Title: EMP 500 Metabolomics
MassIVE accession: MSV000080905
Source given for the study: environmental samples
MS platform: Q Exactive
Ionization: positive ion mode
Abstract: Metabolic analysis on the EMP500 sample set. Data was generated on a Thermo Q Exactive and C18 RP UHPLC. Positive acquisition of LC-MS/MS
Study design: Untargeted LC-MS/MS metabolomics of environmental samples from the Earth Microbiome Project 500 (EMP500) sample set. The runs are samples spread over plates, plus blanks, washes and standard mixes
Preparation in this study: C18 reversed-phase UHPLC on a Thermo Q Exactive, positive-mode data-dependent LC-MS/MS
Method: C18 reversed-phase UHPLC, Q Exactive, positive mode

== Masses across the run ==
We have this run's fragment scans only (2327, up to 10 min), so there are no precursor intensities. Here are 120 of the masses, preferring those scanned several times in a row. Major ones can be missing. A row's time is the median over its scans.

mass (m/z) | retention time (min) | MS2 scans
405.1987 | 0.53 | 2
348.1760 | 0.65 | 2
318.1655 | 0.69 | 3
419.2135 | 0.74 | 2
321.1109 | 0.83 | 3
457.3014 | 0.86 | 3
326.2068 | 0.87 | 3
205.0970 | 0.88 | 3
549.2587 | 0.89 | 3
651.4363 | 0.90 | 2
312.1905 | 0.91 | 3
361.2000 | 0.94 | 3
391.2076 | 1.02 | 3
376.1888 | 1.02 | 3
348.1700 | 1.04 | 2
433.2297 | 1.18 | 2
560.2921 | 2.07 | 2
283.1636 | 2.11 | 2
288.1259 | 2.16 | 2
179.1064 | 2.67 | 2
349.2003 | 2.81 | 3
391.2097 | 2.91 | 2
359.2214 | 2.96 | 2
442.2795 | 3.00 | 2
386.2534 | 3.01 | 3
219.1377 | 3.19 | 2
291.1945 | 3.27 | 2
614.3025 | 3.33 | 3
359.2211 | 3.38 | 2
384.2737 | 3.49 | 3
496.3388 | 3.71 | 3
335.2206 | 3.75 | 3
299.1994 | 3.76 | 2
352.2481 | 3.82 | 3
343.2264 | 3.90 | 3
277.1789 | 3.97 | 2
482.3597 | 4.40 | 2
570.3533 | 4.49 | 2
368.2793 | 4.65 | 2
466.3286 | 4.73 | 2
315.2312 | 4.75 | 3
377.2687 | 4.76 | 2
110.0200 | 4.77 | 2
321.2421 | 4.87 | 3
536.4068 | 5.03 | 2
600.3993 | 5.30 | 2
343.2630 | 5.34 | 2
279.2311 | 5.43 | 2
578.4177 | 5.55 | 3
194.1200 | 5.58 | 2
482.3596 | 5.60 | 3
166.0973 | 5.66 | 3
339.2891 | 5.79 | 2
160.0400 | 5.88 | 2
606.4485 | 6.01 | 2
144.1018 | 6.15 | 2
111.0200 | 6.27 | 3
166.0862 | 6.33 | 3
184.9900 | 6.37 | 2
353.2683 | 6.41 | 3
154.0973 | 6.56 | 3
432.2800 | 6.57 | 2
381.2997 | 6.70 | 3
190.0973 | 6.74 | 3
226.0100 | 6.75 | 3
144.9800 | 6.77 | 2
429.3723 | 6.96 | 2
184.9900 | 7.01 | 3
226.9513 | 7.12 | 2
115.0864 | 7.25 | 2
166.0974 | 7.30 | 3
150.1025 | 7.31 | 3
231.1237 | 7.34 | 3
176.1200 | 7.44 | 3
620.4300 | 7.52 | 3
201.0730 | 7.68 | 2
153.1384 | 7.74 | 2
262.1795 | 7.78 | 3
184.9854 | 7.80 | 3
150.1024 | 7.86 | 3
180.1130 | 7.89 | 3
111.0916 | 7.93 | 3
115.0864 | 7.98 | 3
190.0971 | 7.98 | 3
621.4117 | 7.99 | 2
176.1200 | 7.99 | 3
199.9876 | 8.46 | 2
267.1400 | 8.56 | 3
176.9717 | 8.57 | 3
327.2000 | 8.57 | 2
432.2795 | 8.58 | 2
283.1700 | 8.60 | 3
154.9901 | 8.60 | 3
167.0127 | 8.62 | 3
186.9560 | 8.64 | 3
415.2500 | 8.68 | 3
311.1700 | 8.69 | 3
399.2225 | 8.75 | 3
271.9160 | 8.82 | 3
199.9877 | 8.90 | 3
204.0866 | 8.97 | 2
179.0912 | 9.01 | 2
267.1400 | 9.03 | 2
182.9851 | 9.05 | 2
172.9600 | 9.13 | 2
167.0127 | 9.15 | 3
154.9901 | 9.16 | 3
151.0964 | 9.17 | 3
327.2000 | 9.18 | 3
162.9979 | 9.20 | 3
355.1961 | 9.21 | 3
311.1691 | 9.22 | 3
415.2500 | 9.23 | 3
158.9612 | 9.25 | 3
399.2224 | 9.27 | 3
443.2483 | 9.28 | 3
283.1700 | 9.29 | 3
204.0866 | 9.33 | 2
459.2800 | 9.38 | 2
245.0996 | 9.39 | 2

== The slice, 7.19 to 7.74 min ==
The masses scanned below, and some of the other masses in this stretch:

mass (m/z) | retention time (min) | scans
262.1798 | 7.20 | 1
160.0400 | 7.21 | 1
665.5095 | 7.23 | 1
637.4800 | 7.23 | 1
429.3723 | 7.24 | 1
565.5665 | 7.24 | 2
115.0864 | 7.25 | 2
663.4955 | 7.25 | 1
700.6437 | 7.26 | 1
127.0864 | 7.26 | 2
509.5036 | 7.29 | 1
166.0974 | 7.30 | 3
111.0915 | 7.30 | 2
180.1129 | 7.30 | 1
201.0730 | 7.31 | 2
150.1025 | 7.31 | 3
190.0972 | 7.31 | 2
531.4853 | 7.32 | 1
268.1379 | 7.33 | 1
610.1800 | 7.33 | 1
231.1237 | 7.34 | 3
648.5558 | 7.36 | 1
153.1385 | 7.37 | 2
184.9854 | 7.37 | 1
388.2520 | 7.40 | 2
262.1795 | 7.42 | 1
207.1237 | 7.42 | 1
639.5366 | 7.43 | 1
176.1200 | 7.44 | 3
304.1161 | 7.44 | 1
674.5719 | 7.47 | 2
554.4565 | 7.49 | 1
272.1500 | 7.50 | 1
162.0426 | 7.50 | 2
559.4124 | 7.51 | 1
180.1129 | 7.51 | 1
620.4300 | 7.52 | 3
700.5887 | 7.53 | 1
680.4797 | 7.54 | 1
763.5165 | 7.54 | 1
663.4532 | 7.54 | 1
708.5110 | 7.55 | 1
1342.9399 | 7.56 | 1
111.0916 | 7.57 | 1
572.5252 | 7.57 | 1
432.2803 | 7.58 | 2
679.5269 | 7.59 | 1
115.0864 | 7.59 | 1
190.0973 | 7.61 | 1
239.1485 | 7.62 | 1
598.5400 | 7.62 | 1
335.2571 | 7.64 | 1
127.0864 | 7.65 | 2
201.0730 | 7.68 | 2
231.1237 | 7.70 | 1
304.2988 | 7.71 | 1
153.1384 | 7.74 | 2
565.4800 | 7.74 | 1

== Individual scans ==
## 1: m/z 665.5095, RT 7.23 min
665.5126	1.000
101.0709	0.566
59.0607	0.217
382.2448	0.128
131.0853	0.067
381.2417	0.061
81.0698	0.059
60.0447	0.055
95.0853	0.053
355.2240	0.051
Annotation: Tentative formulas, best first: C38H69N2O7+ 0.64. Assuming C38H69N2O7+: assigned product ions: 355.2240 C18H31N2O5+, 131.0853 C10H11+, 101.0709 C4H9N2O+, 95.0853 C7H11+, 81.0698 C6H9+, 60.0447 C2H6NO+, 59.0607 C2H7N2+. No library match.

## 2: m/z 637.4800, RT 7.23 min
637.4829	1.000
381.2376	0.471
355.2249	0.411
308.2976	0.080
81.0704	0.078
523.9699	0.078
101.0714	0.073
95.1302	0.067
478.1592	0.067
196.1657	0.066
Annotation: By mass alone: 101.0714 C4H9N2O+, 81.0704 C6H9+. Formula: undetermined. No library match.

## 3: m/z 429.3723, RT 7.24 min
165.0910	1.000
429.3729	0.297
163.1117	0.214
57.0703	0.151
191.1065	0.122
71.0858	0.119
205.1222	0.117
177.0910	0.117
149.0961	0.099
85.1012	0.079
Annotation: Composition C29H49O2+; not identified further. Class: Prenol lipids.
Peak assignments:
- 57.0703 C4H9+
- 71.0858 C5H11+
- 85.1012 C6H13+
- 149.0961 C10H13O+
- 163.1117 C11H15O+
- 165.0910 C10H13O2+
- 177.0910 C11H13O2+
- 191.1065 C12H15O2+
- 205.1222 C13H17O2+
- 429.3729 precursor

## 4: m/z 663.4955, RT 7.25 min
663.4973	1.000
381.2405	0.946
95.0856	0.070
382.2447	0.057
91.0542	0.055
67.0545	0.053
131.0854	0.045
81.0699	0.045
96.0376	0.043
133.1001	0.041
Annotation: By mass alone: 95.0856 C7H11+, 91.0542 C7H7+, 67.0545 C5H7+. Formula: undetermined. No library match.

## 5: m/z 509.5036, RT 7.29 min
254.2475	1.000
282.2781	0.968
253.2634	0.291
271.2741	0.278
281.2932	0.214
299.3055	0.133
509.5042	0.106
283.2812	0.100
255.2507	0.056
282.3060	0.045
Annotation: C32H65N2O2+; most likely C32H64N2O2 as [M+H]+. No structure assigned.
Ranked candidates for C32H64N2O2 [M+H]+:
- 0.50 N-[2-(tetradecanoylamino)ethyl]hexadecanamide, CCCCCCCCCCCCCCCC(=O)NCCNC(=O)CCCCCCCCCCCCC
- 0.50 something else
Peak assignments:
- 253.2634 C16H33N2+
- 254.2475 C16H32NO+
- 271.2741 C16H35N2O+
- 282.2781 C18H36NO+
- 299.3055 C18H39N2O+
- 509.5042 precursor

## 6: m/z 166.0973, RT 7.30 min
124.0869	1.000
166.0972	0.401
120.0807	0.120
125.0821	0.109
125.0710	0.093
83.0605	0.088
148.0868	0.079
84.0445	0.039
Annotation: C8H12N3O+; most likely C8H11N3O as [M+H]+. No structure assigned.
Ranked candidates for C8H11N3O [M+H]+:
- 0.09 N-(2,5-dimethylpyrimidin-4-yl)acetamide, CC(=O)Nc1nc(C)ncc1C (in silico)
- 0.04 CC(=O)Nc1cnc(C)nc1C (in silico)
- 0.04 CC(=O)Nc1nc(C)cnc1C (in silico)
- 0.83 something else
Peak assignments:
- 83.0605 C4H7N2+ (loss of C4H5NO)
- 124.0869 C6H10N3+ (loss of C2H2O)
- 125.0710 C6H9N2O+ (loss of C2H3N)
- 148.0868 C8H10N3+ (loss of H2O)
- 166.0972 precursor

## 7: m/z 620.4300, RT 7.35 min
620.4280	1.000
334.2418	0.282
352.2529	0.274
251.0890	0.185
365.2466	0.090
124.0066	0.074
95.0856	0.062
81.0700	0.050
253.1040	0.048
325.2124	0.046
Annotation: By mass alone: 95.0856 C7H11+, 81.0700 C6H9+. Formula: undetermined. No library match.

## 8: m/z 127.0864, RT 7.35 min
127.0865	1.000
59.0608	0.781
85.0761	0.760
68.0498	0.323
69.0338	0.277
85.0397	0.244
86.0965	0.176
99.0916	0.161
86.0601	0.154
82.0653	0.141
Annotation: Composition C6H11N2O+; not identified further.
Peak assignments:
- 59.0608 C2H7N2+ (loss of C4H4O)
- 68.0498 C4H6N+ (loss of C2H5NO)
- 69.0338 C4H5O+ (loss of C2H6N2)
- 82.0653 C5H8N+ (loss of CH3NO)
- 85.0397 C3H5N2O+ (loss of C3H6)
- 85.0761 C4H9N2+ (loss of C2H2O)
- 86.0601 C4H8NO+ (loss of C2H3N)
- 99.0916 C5H11N2+ (loss of CO)
- 127.0865 precursor

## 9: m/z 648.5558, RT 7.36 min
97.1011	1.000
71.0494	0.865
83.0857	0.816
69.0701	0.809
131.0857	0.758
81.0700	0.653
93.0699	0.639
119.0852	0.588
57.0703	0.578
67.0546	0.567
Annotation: Tentative formulas, best first: C40H74NO5+ 0.88. If right, neutral C40H70O5, [M+NH4]+. Assuming C40H74NO5+: fragments: 131.0857 C10H11+, 119.0852 C9H11+, 97.1011 C7H13+, 93.0699 C7H9+, 83.0857 C6H11+, 81.0700 C6H9+, 71.0494 C4H7O+, 69.0701 C5H9+, 67.0546 C5H7+, 57.0703 C4H9+. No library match.

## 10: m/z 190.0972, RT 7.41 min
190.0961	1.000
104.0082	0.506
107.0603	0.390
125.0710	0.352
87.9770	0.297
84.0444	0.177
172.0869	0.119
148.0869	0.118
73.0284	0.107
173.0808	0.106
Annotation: Ion formula probably C10H12N3O+.

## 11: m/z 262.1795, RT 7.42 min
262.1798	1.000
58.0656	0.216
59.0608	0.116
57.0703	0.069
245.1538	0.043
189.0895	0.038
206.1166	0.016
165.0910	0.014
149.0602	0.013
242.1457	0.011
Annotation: Composition C16H24NO2+; not identified further.
Peak assignments:
- 57.0703 C4H9+
- 58.0656 C3H8N+
- 149.0602 C9H9O2+ (loss of C7H15N)
- 165.0910 C10H13O2+ (loss of C6H11N)
- 206.1166 C12H16NO2+ (loss of C4H8)
- 245.1538 C16H21O2+ (loss of NH3)
- 262.1798 precursor

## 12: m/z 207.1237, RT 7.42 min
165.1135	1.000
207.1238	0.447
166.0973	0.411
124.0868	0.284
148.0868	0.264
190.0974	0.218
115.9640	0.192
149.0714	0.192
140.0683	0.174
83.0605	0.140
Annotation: Composition C10H15N4O+; not identified further.
Peak assignments:
- 83.0605 C4H7N2+ (loss of C6H8N2O)
- 124.0868 C6H10N3+ (loss of C4H5NO)
- 140.0683 C5H8N4O+•
- 148.0868 C8H10N3+ (loss of C2H5NO)
- 149.0714 C8H9N2O+ (loss of C2H6N2)
- 165.1135 C8H13N4+ (loss of C2H2O)
- 166.0973 C8H12N3O+ (loss of C2H3N)
- 190.0974 C10H12N3O+ (loss of NH3)
- 207.1238 precursor

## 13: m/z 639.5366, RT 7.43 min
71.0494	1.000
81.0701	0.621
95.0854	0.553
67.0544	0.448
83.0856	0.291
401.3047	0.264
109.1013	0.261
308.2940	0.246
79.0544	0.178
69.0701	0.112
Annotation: By mass alone: 109.1013 C8H13+, 95.0854 C7H11+, 83.0856 C6H11+, 81.0701 C6H9+, 79.0544 C6H7+, 71.0494 C4H7O+, 69.0701 C5H9+, 67.0544 C5H7+. Tentative formulas, best first: C42H71O4+ 0.21. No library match.

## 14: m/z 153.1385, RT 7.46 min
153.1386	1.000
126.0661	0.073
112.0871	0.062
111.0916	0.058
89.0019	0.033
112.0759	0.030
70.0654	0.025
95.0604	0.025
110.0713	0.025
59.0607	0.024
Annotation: Ion formula probably C9H17N2+.

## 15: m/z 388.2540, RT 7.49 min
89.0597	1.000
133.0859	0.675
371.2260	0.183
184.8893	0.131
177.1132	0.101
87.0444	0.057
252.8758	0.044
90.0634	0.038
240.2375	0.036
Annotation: Best structure, with high confidence: Octaethylene glycol, OCCOCCOCCOCCOCCOCCOCCOCCO (C16H34O9, [M+NH4]+).
Ranked candidates for C16H34O9 [M+NH4]+:
- 0.91 Octaethylene glycol, OCCOCCOCCOCCOCCOCCOCCOCCO
- 0.09 something else
Peak assignments:
- 87.0444 C4H7O2+
- 89.0597 C4H9O2+
- 133.0859 C6H13O3+
- 371.2260 C16H35O9+ (loss of NH3)

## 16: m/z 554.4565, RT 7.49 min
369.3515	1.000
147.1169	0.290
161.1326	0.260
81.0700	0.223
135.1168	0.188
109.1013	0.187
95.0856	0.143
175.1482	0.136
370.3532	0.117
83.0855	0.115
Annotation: Ion formula probably C36H60NO3+.
Peak assignments:
- 81.0700 C6H9+
- 83.0855 C6H11+
- 95.0856 C7H11+
- 109.1013 C8H13+
- 135.1168 C10H15+
- 147.1169 C11H15+
- 161.1326 C12H17+
- 175.1482 C13H19+
- 369.3515 C27H45+ (loss of C9H15NO3)

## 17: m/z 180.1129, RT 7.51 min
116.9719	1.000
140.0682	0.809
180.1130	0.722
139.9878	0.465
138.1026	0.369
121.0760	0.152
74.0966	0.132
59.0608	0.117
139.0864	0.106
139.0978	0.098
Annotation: C9H14N3O+; most likely C9H13N3O as [M+H]+. No structure assigned. Much of the strong signal is not assigned to this ion.

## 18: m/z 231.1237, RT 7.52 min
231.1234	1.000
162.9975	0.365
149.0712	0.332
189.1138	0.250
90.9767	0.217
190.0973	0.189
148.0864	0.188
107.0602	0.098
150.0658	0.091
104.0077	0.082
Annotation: Composition C12H15N4O+; not identified further. A better scan would help confirm this.
Peak assignments:
- 107.0602 C6H7N2+ (loss of C6H8N2O)
- 148.0864 C8H10N3+ (loss of C4H5NO)
- 149.0712 C8H9N2O+ (loss of C4H6N2)
- 150.0658 C7H8N3O+ (loss of C5H7N)
- 189.1138 C10H13N4+ (loss of C2H2O)
- 190.0973 C10H12N3O+ (loss of C2H3N)
- 231.1234 precursor

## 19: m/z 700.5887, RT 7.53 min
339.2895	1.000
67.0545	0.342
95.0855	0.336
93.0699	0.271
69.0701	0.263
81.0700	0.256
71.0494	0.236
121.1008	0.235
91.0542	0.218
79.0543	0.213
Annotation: By mass alone: 121.1008 C9H13+, 95.0855 C7H11+, 93.0699 C7H9+, 91.0542 C7H7+, 81.0700 C6H9+, 79.0543 C6H7+, 71.0494 C4H7O+, 69.0701 C5H9+, 67.0545 C5H7+. Often a marker: 91.0542 (benzyl or tropylium); isomers are possible. Tentative formulas, best first: C44H78NO5+ 0.33. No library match.

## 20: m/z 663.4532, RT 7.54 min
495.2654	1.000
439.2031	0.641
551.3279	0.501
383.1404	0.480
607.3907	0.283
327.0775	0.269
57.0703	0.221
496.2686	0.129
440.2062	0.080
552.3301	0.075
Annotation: Tris(2,4-di-tert-butylphenyl)phosphate, C42H63O4P, [M+H]+, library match (level 2). SMILES CC(C)(C)c1ccc(OP(=O)(Oc2ccc(C(C)(C)C)cc2C(C)(C)C)Oc2ccc(C(C)(C)C)cc2C(C)(C)C)c(C(C)(C)C)c1 Stereochemistry is not determined.
Peak assignments:
- 327.0775 C18H16O4P+
- 383.1404 C22H24O4P+
- 439.2031 C26H32O4P+
- 495.2654 C30H40O4P+ (loss of C12H24)
- 551.3279 C34H48O4P+ (loss of C8H16)
- 607.3907 C38H56O4P+ (loss of C4H8)

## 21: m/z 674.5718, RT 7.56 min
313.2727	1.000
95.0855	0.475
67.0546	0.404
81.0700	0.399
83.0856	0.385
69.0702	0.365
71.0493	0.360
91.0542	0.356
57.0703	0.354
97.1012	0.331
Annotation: Tentative formulas, best first: C42H76NO5+ 0.83. If right, neutral C42H72O5, [M+NH4]+. Assuming C42H76NO5+: assigned ions: 313.2727 C19H37O3+, 97.1012 C7H13+, 95.0855 C7H11+, 91.0542 C7H7+, 83.0856 C6H11+, 81.0700 C6H9+, 71.0493 C4H7O+, 69.0702 C5H9+, 67.0546 C5H7+, 57.0703 C4H9+. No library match.

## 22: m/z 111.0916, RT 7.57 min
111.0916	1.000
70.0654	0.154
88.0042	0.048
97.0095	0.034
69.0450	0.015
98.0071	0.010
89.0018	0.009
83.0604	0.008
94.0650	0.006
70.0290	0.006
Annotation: Composition C6H11N2+; not identified further.
Peak assignments:
- 69.0450 C3H5N2+ (loss of C3H6)
- 70.0654 C4H8N+ (loss of C2H3N)
- 83.0604 C4H7N2+ (loss of C2H4)
- 94.0650 C6H8N+ (loss of NH3)
- 111.0916 precursor

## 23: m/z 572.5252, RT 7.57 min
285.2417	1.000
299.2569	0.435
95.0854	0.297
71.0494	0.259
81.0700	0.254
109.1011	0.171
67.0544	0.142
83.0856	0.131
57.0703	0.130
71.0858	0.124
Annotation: C34H70NO5+; most likely C34H66O5 as [M+NH4]+. No structure assigned. Class: Glycerolipids.
Peak assignments:
- 57.0703 C4H9+
- 67.0544 C5H7+
- 71.0494 C4H7O+
- 71.0858 C5H11+
- 81.0700 C6H9+
- 83.0856 C6H11+
- 95.0854 C7H11+
- 109.1011 C8H13+
- 285.2417 C17H33O3+
- 299.2569 C18H35O3+

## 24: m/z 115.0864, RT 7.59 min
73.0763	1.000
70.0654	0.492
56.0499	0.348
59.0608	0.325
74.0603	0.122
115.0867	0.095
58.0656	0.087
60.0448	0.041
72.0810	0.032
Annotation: C5H11N2O+; most likely C5H10N2O as [M+H]+. No structure assigned.
Ranked candidates for C5H10N2O [M+H]+:
- 0.10 N-(1-aminopropylidene)acetamide, CCC(N)=NC(C)=O
- 0.05 N-ethanimidoyl-N-methylacetamide, CC(=N)N(C)C(C)=O
- 0.85 something else
Peak assignments:
- 56.0499 C3H6N+ (loss of C2H5NO)
- 58.0656 C3H8N+ (loss of C2H3NO)
- 59.0608 C2H7N2+ (loss of C3H4O)
- 60.0448 C2H6NO+ (loss of C3H5N)
- 70.0654 C4H8N+ (loss of CH3NO)
- 73.0763 C3H9N2+ (loss of C2H2O)
- 74.0603 C3H8NO+ (loss of C2H3N)
- 115.0867 precursor

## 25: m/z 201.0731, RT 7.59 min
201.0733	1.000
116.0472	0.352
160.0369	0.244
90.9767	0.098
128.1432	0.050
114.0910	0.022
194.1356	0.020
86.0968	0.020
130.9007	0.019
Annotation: Ion formula probably C7H14NaO5+. A better scan would help confirm this.

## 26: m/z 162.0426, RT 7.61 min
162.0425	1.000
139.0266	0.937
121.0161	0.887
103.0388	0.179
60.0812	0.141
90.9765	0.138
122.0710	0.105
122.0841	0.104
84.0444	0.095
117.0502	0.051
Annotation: Reads as calcium adduct ion (CaC2H10N4O2+).

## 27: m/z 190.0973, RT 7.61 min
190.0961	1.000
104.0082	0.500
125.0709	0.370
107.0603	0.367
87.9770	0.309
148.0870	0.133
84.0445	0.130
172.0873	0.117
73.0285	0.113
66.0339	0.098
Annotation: Ion formula probably C10H12N3O+.
Ranked candidates for C10H11N3O [M+H]+:
- 0.11 Cc1cc(C)n2c(=O)cc(C)nc2n1 (in silico)
- 0.89 something else
Peak assignments:
- 66.0339 C4H4N+ (loss of C6H8N2O)
- 84.0445 C4H6NO+ (loss of C6H6N2)
- 107.0603 C6H7N2+ (loss of C4H5NO)
- 125.0709 C6H9N2O+ (loss of C4H3N)
- 148.0870 C8H10N3+ (loss of C2H2O)
- 172.0873 C10H10N3+ (loss of H2O)
- 190.0961 precursor

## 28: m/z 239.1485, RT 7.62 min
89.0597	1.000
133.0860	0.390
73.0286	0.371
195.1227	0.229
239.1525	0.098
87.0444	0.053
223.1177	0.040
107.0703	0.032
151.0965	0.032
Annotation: [M+H]+ of C10H22O6, probably pentaethylene glycol, OCCOCCOCCOCCOCCO. Class: Organooxygen compounds.
Ranked candidates for C10H22O6 [M+H]+:
- 0.88 pentaethylene glycol, OCCOCCOCCOCCOCCO
- 0.12 something else
Peak assignments:
- 73.0286 C3H5O2+
- 87.0444 C4H7O2+
- 89.0597 C4H9O2+ (loss of C6H14O4)
- 133.0860 C6H13O3+ (loss of C4H10O3)
- 195.1227 C8H19O5+ (loss of C2H4O)
- 223.1177 C9H19O6+ (loss of CH4)

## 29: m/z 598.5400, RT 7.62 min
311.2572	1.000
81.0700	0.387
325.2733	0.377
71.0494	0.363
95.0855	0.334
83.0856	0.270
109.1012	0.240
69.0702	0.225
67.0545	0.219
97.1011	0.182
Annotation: Ion formula probably C36H72NO5+.
Peak assignments:
- 67.0545 C5H7+
- 69.0702 C5H9+
- 71.0494 C4H7O+
- 81.0700 C6H9+
- 83.0856 C6H11+
- 95.0855 C7H11+
- 97.1011 C7H13+
- 109.1012 C8H13+
- 311.2572 C19H35O3+
- 325.2733 C20H37O3+

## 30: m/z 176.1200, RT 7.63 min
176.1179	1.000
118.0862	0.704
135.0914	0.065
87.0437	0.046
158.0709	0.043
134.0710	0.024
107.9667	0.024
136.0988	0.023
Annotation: C10H14N3+; most likely C10H13N3 as [M+H]+. No structure assigned.

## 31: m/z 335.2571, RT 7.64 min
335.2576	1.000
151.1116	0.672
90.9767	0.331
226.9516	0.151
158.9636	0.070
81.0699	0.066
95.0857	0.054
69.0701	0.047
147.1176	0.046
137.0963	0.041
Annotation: C21H35O3+; most likely C21H34O3 as [M+H]+. No structure assigned.
Ranked candidates for C21H34O3 [M+H]+:
- 0.16 CCCc1oc(C=CCCCCCCCCC(=O)OC)c(C)c1C (in silico)
- 0.03 COC(=O)CC(C)CCC1(C)C2=C(CCC1C)C(C)(C)C(=O)CC2
- 0.81 something else
Peak assignments:
- 69.0701 C5H9+
- 81.0699 C6H9+
- 95.0857 C7H11+
- 137.0963 C9H13O+ (loss of C12H22O2)
- 147.1176 C11H15+ (loss of C10H20O3)
- 151.1116 C10H15O+ (loss of C11H20O2)
- 335.2576 precursor

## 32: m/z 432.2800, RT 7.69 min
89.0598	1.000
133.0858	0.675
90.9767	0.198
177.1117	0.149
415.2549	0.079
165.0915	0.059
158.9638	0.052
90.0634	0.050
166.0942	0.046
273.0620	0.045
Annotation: [M+NH4]+ of C18H38O10, probably Nonaethylene glycol, OCCOCCOCCOCCOCCOCCOCCOCCOCCO.
Ranked candidates for C18H38O10 [M+NH4]+:
- 0.84 Nonaethylene glycol, OCCOCCOCCOCCOCCOCCOCCOCCOCCO
- 0.16 something else
Peak assignments:
- 89.0598 C4H9O2+
- 133.0858 C6H13O3+
- 165.0915 C10H13O2+
- 177.1117 C8H17O4+
- 415.2549 C18H39O10+ (loss of NH3)

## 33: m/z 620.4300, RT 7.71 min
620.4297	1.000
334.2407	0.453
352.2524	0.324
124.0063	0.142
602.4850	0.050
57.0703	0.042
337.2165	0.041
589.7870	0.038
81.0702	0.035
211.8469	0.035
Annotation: By mass alone: 81.0702 C6H9+, 57.0703 C4H9+. Formula: undetermined. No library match.

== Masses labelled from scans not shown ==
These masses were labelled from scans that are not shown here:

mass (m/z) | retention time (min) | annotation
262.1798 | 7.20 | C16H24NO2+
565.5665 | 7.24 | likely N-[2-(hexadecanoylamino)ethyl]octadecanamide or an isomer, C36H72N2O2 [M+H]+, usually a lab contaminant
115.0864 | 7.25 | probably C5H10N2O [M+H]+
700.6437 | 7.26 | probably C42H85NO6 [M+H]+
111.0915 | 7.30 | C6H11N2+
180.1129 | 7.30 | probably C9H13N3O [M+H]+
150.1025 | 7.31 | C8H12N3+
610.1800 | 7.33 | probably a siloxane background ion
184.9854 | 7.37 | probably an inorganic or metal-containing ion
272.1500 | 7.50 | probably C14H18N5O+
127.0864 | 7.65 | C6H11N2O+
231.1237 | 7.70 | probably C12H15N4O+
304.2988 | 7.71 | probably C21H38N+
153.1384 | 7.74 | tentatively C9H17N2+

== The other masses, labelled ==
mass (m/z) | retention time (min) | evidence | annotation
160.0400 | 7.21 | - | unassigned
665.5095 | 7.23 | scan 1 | unassigned
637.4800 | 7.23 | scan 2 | unassigned
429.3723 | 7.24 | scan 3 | C29H49O2+
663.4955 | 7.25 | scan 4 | unassigned
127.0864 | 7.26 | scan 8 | C6H11N2O+
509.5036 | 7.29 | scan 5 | probably C32H64N2O2 [M+H]+
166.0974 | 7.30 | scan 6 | probably C8H11N3O [M+H]+
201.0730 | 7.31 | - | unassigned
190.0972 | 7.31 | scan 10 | tentatively C10H12N3O+
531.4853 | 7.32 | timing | probably [M+Na]+ of the molecule that gives 509.5036 (C32H64N2O2)
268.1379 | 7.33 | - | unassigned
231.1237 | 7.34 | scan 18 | probably C12H15N4O+
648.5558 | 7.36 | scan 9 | unassigned
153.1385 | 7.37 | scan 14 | tentatively C9H17N2+
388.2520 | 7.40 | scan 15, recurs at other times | Octaethylene glycol, C16H34O9 [M+NH4]+, usually a lab contaminant (perhaps background, or a peak's tail)
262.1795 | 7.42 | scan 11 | C16H24NO2+
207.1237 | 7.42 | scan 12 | C10H15N4O+
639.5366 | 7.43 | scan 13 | unassigned
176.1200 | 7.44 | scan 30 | probably C10H13N3 [M+H]+
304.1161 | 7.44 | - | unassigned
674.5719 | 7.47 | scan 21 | unassigned
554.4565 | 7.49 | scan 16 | tentatively C36H60NO3+
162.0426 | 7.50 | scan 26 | probably a calcium adduct ion
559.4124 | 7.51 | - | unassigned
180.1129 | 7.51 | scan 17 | probably C9H13N3O [M+H]+ (the spectrum may be mixed)
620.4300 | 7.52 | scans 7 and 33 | unassigned
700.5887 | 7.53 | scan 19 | unassigned
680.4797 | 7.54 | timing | probably [M+NH4]+ of the molecule that gives 663.4532 (putatively Tris(2,4-di-tert-butylphenyl)phosphate), usually a lab contaminant
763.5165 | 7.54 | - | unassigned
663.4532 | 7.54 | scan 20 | putatively Tris(2,4-di-tert-butylphenyl)phosphate, C42H63O4P [M+H]+, usually a lab contaminant
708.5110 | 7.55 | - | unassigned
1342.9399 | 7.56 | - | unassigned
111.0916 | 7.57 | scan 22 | C6H11N2+
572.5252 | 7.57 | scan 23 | probably C34H66O5 [M+NH4]+
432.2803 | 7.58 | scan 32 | likely Nonaethylene glycol, C18H38O10 [M+NH4]+, usually a lab contaminant
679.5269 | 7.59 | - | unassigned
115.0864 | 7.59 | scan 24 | probably C5H10N2O [M+H]+
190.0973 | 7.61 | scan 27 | tentatively C10H12N3O+
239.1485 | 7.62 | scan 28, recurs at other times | likely pentaethylene glycol, C10H22O6 [M+H]+, usually a lab contaminant (perhaps background, or a peak's tail)
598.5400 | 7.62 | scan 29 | tentatively C36H72NO5+
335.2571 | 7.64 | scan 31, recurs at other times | probably C21H34O3 [M+H]+ (perhaps background, or a peak's tail)
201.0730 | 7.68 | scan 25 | tentatively C7H14NaO5+
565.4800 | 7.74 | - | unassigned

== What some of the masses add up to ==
- At 7.29 min, 2 masses probably come from one molecule, C32H64N2O2: 509.5036 [M+H]+ and 531.4853 [M+Na]+.
- At 7.54 min, 2 masses probably come from one molecule, putatively Tris(2,4-di-tert-butylphenyl)phosphate (C42H63O4P), usually a lab contaminant: 663.4532 [M+H]+ and 680.4797 [M+NH4]+.